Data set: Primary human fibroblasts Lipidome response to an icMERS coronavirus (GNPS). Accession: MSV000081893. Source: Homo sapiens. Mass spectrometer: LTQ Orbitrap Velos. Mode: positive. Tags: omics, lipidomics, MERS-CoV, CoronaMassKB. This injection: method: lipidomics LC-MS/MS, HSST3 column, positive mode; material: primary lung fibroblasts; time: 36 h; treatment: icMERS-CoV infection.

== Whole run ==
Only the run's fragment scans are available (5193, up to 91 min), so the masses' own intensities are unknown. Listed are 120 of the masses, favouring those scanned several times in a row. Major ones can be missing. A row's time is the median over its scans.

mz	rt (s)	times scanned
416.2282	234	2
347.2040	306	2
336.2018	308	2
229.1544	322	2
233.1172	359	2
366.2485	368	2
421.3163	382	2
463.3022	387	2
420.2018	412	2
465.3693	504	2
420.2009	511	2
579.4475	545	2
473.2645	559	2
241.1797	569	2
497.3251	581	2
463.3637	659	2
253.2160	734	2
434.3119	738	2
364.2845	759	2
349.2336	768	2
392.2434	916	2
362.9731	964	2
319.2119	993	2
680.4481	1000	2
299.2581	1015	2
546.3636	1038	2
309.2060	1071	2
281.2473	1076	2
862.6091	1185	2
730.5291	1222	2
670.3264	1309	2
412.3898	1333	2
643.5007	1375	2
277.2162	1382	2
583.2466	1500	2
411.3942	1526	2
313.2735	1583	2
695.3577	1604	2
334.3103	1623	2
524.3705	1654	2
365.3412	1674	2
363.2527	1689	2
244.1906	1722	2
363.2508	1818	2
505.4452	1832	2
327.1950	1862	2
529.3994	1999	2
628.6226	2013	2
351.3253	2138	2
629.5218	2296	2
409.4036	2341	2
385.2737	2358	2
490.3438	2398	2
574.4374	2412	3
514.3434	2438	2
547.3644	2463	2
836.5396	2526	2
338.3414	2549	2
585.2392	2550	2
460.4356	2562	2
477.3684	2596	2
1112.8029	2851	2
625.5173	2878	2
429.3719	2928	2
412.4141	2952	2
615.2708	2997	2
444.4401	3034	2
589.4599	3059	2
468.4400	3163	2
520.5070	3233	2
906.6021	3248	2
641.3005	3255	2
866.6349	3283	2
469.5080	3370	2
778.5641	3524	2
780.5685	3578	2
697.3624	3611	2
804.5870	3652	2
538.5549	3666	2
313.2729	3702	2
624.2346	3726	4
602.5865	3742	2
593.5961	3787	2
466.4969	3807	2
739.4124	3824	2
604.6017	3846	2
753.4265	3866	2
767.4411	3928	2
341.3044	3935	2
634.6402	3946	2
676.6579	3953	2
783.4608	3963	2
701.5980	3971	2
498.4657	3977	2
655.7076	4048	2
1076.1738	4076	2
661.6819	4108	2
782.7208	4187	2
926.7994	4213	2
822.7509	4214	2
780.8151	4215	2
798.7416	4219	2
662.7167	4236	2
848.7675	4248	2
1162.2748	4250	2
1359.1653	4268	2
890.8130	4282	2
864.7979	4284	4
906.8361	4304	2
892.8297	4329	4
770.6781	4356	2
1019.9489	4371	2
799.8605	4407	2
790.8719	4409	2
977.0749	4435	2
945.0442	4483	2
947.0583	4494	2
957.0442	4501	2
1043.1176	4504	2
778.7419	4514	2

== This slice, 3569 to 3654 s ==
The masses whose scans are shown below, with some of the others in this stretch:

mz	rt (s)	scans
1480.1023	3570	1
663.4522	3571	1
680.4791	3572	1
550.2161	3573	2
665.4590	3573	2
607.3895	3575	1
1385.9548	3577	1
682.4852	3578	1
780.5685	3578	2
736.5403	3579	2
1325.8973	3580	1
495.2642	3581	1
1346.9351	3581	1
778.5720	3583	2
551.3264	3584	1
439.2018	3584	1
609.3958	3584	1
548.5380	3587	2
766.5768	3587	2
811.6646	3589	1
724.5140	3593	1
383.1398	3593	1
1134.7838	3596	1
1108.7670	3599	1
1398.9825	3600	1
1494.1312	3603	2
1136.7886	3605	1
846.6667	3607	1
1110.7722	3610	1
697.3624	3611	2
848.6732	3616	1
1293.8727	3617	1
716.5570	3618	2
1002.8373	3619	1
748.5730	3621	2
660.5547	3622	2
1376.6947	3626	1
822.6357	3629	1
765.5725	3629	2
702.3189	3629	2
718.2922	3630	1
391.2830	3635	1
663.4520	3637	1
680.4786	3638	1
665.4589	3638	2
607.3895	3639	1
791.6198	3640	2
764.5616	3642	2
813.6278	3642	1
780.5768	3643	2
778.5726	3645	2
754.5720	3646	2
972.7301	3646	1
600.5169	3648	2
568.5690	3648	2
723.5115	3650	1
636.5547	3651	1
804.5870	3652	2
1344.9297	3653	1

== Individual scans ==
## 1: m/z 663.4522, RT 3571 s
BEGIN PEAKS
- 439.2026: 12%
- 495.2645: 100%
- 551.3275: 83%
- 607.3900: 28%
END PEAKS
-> Precursor loses C4H8 to 607.3900. Fragment formulas: 551.3275 C34H48O4P+, 495.2645 C30H40O4P+. [M+H]+ of C42H63O4P; probably Tris(2,4-di-tert-butylphenyl)phosphate, CC(C)(C)c1ccc(OP(=O)(Oc2ccc(C(C)(C)C)cc2C(C)(C)C)Oc2ccc(C(C)(C)C)cc2C(C)(C)C)c(C(C)(C)C)c1 or a near isomer.
Candidates for C42H63O4P [M+H]+, with the chance of each: Tris(2,4-di-tert-butylphenyl)phosphate, CC(C)(C)c1ccc(OP(=O)(Oc2ccc(C(C)(C)C)cc2C(C)(C)C)Oc2ccc(C(C)(C)C)cc2C(C)(C)C)c(C(C)(C)C)c1 40%; tris(3,5-ditert-butylphenyl) phosphate, CC(C)(C)c1cc(OP(=O)(Oc2cc(C(C)(C)C)cc(C(C)(C)C)c2)Oc2cc(C(C)(C)C)cc(C(C)(C)C)c2)cc(C(C)(C)C)c1 4%; other 56%

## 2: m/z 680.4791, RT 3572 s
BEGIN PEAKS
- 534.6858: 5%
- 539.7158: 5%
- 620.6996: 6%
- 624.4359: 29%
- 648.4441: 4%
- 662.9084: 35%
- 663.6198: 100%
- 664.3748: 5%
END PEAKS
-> Ion formula probably C42H67NO4P+. This ion alone may not settle the call. Some main peaks are unassigned, so the spectrum may be mixed.

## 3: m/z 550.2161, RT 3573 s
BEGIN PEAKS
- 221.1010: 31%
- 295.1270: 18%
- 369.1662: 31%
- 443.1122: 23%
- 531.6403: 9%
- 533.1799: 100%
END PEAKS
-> Likely siloxane background ion. This scan alone may not settle the call.

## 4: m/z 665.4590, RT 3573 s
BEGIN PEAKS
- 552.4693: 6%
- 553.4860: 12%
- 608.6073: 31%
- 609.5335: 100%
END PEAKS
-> Ion formula C42H64O4P+; adduct and structure open. The selected precursor is its M+2 isotope peak.

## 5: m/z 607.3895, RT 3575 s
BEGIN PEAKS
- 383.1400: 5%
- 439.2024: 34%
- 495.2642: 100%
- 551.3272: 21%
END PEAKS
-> Precursor loses C4H8 to 551.3272. Fragment formulas: 495.2642 C30H40O4P+, 439.2024 C26H32O4P+. Ion C38H56O4P+, likely [M+H]+ of C38H55O4P; structure open. Likely class: Organic phosphoric acids and derivatives.
Candidates for C38H55O4P [M+H]+, with the chance of each: CC(C)(C)c1ccc(OP(=O)(Oc2ccc(C(C)(C)C)cc2C(C)(C)C)Oc2ccc(C(C)(C)C)cc2C(C)(C)C)cc1 (in silico) 16%; (2-tert-butylphenyl) bis(2,4-ditert-butylphenyl) phosphate, CC(C)(C)c1ccc(OP(=O)(Oc2ccccc2C(C)(C)C)Oc2ccc(C(C)(C)C)cc2C(C)(C)C)c(C(C)(C)C)c1 4%; other 80%

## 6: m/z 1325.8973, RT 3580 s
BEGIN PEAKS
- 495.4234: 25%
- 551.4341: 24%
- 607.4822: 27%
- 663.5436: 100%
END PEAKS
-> Ion formula probably C84H127O8P2+. This ion alone may not settle the call. Some main peaks are unassigned, so the spectrum may be mixed.

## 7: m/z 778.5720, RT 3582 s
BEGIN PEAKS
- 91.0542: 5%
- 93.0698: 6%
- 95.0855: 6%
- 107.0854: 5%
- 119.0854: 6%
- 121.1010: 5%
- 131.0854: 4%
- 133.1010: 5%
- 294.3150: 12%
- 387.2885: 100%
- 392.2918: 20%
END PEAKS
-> Assigned product ions: 387.2885 C25H39O3+, 294.3150 C20H40N+, 119.0854 C9H11+, 95.0855 C7H11+, 93.0698 C7H9+, 91.0542 C7H7+. Ion formula C45H81NO7P+; adduct and structure open. Likely class: Glycerophospholipids.

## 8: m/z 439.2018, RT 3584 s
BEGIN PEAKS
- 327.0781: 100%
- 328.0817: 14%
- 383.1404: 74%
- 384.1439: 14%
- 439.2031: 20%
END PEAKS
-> Precursor loses C4H8 to 383.1404. Assigned product ions: 383.1404 C22H24O4P+, 327.0781 C18H16O4P+. Ion C26H32O4P+, likely [M+H]+ of C26H31O4P; structure open.

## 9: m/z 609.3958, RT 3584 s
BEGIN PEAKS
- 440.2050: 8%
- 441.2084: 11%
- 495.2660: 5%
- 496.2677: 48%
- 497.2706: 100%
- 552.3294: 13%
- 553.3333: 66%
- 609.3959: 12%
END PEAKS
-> Precursor loses C4H8 to 553.3333. Ion formula probably C38H56O4P+. The selected precursor is its M+2 isotope peak.

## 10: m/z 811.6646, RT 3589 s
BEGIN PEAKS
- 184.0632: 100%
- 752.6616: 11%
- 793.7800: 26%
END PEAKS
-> Ion formula probably C47H92N2O6P+. This scan alone may not settle the call.

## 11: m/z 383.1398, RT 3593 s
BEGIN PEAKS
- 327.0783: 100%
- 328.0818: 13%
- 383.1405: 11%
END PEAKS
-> Precursor loses C4H8 to 327.0783. Tentatively (2-tert-butylphenyl) diphenyl phosphate, CC(C)(C)c1ccccc1OP(=O)(Oc1ccccc1)Oc1ccccc1 or a related isomer (C22H23O4P, [M+H]+).
Candidates for C22H23O4P [M+H]+, with the chance of each: (2-tert-butylphenyl) diphenyl phosphate, CC(C)(C)c1ccccc1OP(=O)(Oc1ccccc1)Oc1ccccc1 21%; (4-tert-butylphenyl) diphenyl phosphate, CC(C)(C)c1ccc(OP(=O)(Oc2ccccc2)Oc2ccccc2)cc1 21%; other 58%

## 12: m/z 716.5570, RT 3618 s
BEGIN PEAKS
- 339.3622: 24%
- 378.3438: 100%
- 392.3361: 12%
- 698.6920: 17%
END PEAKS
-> Ion formula C40H79NO7P+; adduct and structure open. This scan alone may not settle the call.

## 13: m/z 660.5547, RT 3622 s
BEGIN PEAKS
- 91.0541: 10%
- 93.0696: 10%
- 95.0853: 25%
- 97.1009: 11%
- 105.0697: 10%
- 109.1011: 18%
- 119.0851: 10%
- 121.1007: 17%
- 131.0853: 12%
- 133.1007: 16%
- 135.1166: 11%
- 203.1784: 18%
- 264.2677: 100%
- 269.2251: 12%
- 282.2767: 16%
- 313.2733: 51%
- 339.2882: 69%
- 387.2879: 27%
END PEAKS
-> Assigned product ions: 387.2879 C25H39O3+, 339.2882 C21H39O3+, 313.2733 C19H37O3+, 264.2677 C18H34N+, 109.1011 C8H13+, 95.0853 C7H11+. Ion formula C41H74NO5+; adduct and structure open. Likely class: Glycerolipids.

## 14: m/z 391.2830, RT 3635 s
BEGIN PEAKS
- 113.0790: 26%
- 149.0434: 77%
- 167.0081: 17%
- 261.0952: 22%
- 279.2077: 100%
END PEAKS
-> Likely siloxane background ion.

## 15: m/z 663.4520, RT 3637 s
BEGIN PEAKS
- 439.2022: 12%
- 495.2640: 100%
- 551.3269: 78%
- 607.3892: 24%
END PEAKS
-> Precursor loses C4H8 to 607.3892. Assigned product ions: 551.3269 C34H48O4P+, 495.2640 C30H40O4P+. [M+H]+ of C42H63O4P; probably Tris(2,4-di-tert-butylphenyl)phosphate, CC(C)(C)c1ccc(OP(=O)(Oc2ccc(C(C)(C)C)cc2C(C)(C)C)Oc2ccc(C(C)(C)C)cc2C(C)(C)C)c(C(C)(C)C)c1 or a near isomer. Likely class: Organic phosphoric acids and derivatives.
Candidates for C42H63O4P [M+H]+, with the chance of each: Tris(2,4-di-tert-butylphenyl)phosphate, CC(C)(C)c1ccc(OP(=O)(Oc2ccc(C(C)(C)C)cc2C(C)(C)C)Oc2ccc(C(C)(C)C)cc2C(C)(C)C)c(C(C)(C)C)c1 40%; tris(3,5-ditert-butylphenyl) phosphate, CC(C)(C)c1cc(OP(=O)(Oc2cc(C(C)(C)C)cc(C(C)(C)C)c2)Oc2cc(C(C)(C)C)cc(C(C)(C)C)c2)cc(C(C)(C)C)c1 4%; other 56%

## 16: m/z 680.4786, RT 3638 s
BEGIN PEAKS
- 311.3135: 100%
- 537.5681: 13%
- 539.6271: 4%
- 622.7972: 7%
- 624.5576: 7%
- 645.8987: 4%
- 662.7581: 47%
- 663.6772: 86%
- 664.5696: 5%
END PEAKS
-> Ion formula C42H67NO4P+; adduct and structure open. This ion alone may not settle the call. Some main peaks are unassigned, so the spectrum may be mixed.

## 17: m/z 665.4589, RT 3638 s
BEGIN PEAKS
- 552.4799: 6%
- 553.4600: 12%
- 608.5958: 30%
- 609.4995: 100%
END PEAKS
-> Ion formula probably C42H64O4P+. The selected precursor is its M+2 isotope peak.

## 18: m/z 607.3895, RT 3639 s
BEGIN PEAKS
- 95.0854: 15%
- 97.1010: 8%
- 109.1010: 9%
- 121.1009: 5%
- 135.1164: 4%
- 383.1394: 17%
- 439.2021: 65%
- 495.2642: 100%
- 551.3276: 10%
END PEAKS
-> Precursor loses C4H8 to 551.3276. Fragments: 495.2642 C30H40O4P+, 439.2021 C26H32O4P+, 383.1394 C22H24O4P+. Ion C38H56O4P+, likely [M+H]+ of C38H55O4P; structure open.
Candidates for C38H55O4P [M+H]+, with the chance of each: CC(C)(C)c1ccc(OP(=O)(Oc2ccc(C(C)(C)C)cc2C(C)(C)C)Oc2ccc(C(C)(C)C)cc2C(C)(C)C)cc1 (in silico) 16%; (2-tert-butylphenyl) bis(2,4-ditert-butylphenyl) phosphate, CC(C)(C)c1ccc(OP(=O)(Oc2ccccc2C(C)(C)C)Oc2ccc(C(C)(C)C)cc2C(C)(C)C)c(C(C)(C)C)c1 4%; other 80%

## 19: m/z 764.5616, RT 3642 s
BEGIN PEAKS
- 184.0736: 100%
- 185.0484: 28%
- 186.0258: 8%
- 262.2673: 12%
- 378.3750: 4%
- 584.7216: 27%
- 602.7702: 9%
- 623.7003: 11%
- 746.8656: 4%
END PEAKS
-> Level 3: PC O-36:6 | C44H78NO7P | [M+H]+.

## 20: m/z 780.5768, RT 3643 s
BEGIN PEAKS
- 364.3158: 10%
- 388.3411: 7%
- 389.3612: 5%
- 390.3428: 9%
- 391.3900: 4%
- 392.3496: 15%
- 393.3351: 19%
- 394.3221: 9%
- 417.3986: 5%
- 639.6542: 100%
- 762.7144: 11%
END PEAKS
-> Ion formula probably C45H81NO7P+. The selected precursor is its M+2 isotope peak.

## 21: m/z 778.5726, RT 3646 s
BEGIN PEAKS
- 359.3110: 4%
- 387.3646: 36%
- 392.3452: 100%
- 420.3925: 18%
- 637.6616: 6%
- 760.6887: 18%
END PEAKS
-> Ion formula C45H81NO7P+; adduct and structure open. This scan alone may not settle the call.

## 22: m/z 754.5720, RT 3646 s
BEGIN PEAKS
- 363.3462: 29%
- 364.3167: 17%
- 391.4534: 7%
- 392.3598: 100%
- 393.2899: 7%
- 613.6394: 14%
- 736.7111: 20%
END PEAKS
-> Ion formula C43H81NO7P+; adduct and structure open. This scan alone may not settle the call.

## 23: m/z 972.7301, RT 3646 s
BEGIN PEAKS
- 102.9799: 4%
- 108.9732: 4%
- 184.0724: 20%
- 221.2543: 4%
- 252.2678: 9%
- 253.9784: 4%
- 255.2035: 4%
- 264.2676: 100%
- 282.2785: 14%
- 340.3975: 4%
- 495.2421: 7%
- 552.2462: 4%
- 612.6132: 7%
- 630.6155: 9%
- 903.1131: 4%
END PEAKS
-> Assigned product ions: 630.6155 C42H80NO2+, 282.2785 C18H36NO+, 264.2676 C18H34N+, 252.2678 C17H34N+. Ion C54H102NO13+, likely [M+H]+ of C54H101NO13; structure open.

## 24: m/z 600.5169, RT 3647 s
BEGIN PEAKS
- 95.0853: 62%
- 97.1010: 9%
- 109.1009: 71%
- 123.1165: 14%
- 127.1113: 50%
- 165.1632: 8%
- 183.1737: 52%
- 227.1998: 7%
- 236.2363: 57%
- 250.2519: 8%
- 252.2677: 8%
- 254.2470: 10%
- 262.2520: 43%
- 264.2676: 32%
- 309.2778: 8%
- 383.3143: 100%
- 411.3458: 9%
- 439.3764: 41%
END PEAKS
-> Assigned ions: 383.3143 C23H43O4+, 236.2363 C16H30N+, 183.1737 C12H23O+, 127.1113 C8H15O+, 109.1009 C8H13+, 95.0853 C7H11+. Ion formula C35H70NO6+; adduct and structure open.

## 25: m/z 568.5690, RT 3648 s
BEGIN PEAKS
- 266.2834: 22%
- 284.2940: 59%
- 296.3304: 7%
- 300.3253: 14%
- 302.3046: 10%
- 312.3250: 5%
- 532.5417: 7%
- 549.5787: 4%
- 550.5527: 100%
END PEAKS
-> Likely inorganic or metal-containing ion. This scan alone may not settle the call.

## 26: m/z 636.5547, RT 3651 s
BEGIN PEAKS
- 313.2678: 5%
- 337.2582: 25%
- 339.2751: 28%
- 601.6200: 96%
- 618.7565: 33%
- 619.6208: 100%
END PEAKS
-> Ion formula probably C39H74NO5+.

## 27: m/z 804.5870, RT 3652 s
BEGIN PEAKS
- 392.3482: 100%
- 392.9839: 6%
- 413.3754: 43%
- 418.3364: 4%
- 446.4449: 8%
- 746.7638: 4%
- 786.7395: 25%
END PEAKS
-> Ion formula C47H83NO7P+; adduct and structure open. This scan alone may not settle the call. Some main peaks are unassigned, so the spectrum may be mixed.

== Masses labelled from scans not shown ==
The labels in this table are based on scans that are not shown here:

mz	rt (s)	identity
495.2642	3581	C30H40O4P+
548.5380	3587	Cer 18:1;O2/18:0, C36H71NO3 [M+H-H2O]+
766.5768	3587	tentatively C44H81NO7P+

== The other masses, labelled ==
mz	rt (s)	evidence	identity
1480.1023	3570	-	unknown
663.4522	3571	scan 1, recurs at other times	likely Tris(2,4-di-tert-butylphenyl)phosphate or an isomer, C42H63O4P [M+H]+, usually a lab contaminant (perhaps background, or a peak's tail)
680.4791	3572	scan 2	tentatively C42H67NO4P+ (the spectrum may be mixed)
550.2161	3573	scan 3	probably a siloxane background ion
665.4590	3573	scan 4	perhaps an isotope peak of C42H64O4P+
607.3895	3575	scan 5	probably C38H55O4P [M+H]+
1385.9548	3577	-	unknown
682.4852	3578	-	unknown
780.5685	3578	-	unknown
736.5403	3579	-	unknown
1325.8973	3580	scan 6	tentatively C84H127O8P2+ (the spectrum may be mixed)
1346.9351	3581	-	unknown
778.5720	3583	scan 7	C45H81NO7P+
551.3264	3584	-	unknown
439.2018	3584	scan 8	probably C26H31O4P [M+H]+
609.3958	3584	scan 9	perhaps an isotope peak of C38H56O4P+
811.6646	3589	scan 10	tentatively C47H92N2O6P+
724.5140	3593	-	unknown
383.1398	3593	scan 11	tentatively (2-tert-butylphenyl) diphenyl phosphate or an isomer, C22H23O4P [M+H]+, usually a lab contaminant
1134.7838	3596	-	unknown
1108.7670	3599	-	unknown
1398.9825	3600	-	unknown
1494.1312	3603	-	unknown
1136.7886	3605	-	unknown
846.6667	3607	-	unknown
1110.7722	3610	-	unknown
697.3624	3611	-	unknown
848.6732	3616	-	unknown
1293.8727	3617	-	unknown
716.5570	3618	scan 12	probably C40H79NO7P+
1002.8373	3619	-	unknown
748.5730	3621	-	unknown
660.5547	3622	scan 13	C41H74NO5+
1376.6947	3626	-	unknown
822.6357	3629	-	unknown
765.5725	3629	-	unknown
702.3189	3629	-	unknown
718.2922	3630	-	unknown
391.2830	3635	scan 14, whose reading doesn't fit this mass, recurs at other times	unknown (perhaps background, or a peak's tail)
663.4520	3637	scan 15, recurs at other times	likely Tris(2,4-di-tert-butylphenyl)phosphate or an isomer, C42H63O4P [M+H]+, usually a lab contaminant (perhaps background, or a peak's tail)
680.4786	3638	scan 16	probably C42H67NO4P+ (the spectrum may be mixed)
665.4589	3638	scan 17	perhaps an isotope peak of C42H64O4P+
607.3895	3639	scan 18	probably C38H55O4P [M+H]+
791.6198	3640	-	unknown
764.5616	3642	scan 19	PC O-36:6, C44H78NO7P [M+H]+
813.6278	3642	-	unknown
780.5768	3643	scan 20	perhaps an isotope peak of C45H81NO7P+
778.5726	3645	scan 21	probably C45H81NO7P+
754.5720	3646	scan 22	probably C43H81NO7P+
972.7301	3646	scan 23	probably C54H101NO13 [M+H]+
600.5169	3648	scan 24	C35H70NO6+
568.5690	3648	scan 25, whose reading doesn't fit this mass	unknown
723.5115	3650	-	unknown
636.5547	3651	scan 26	tentatively C39H74NO5+
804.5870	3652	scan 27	probably C47H83NO7P+ (the spectrum may be mixed)
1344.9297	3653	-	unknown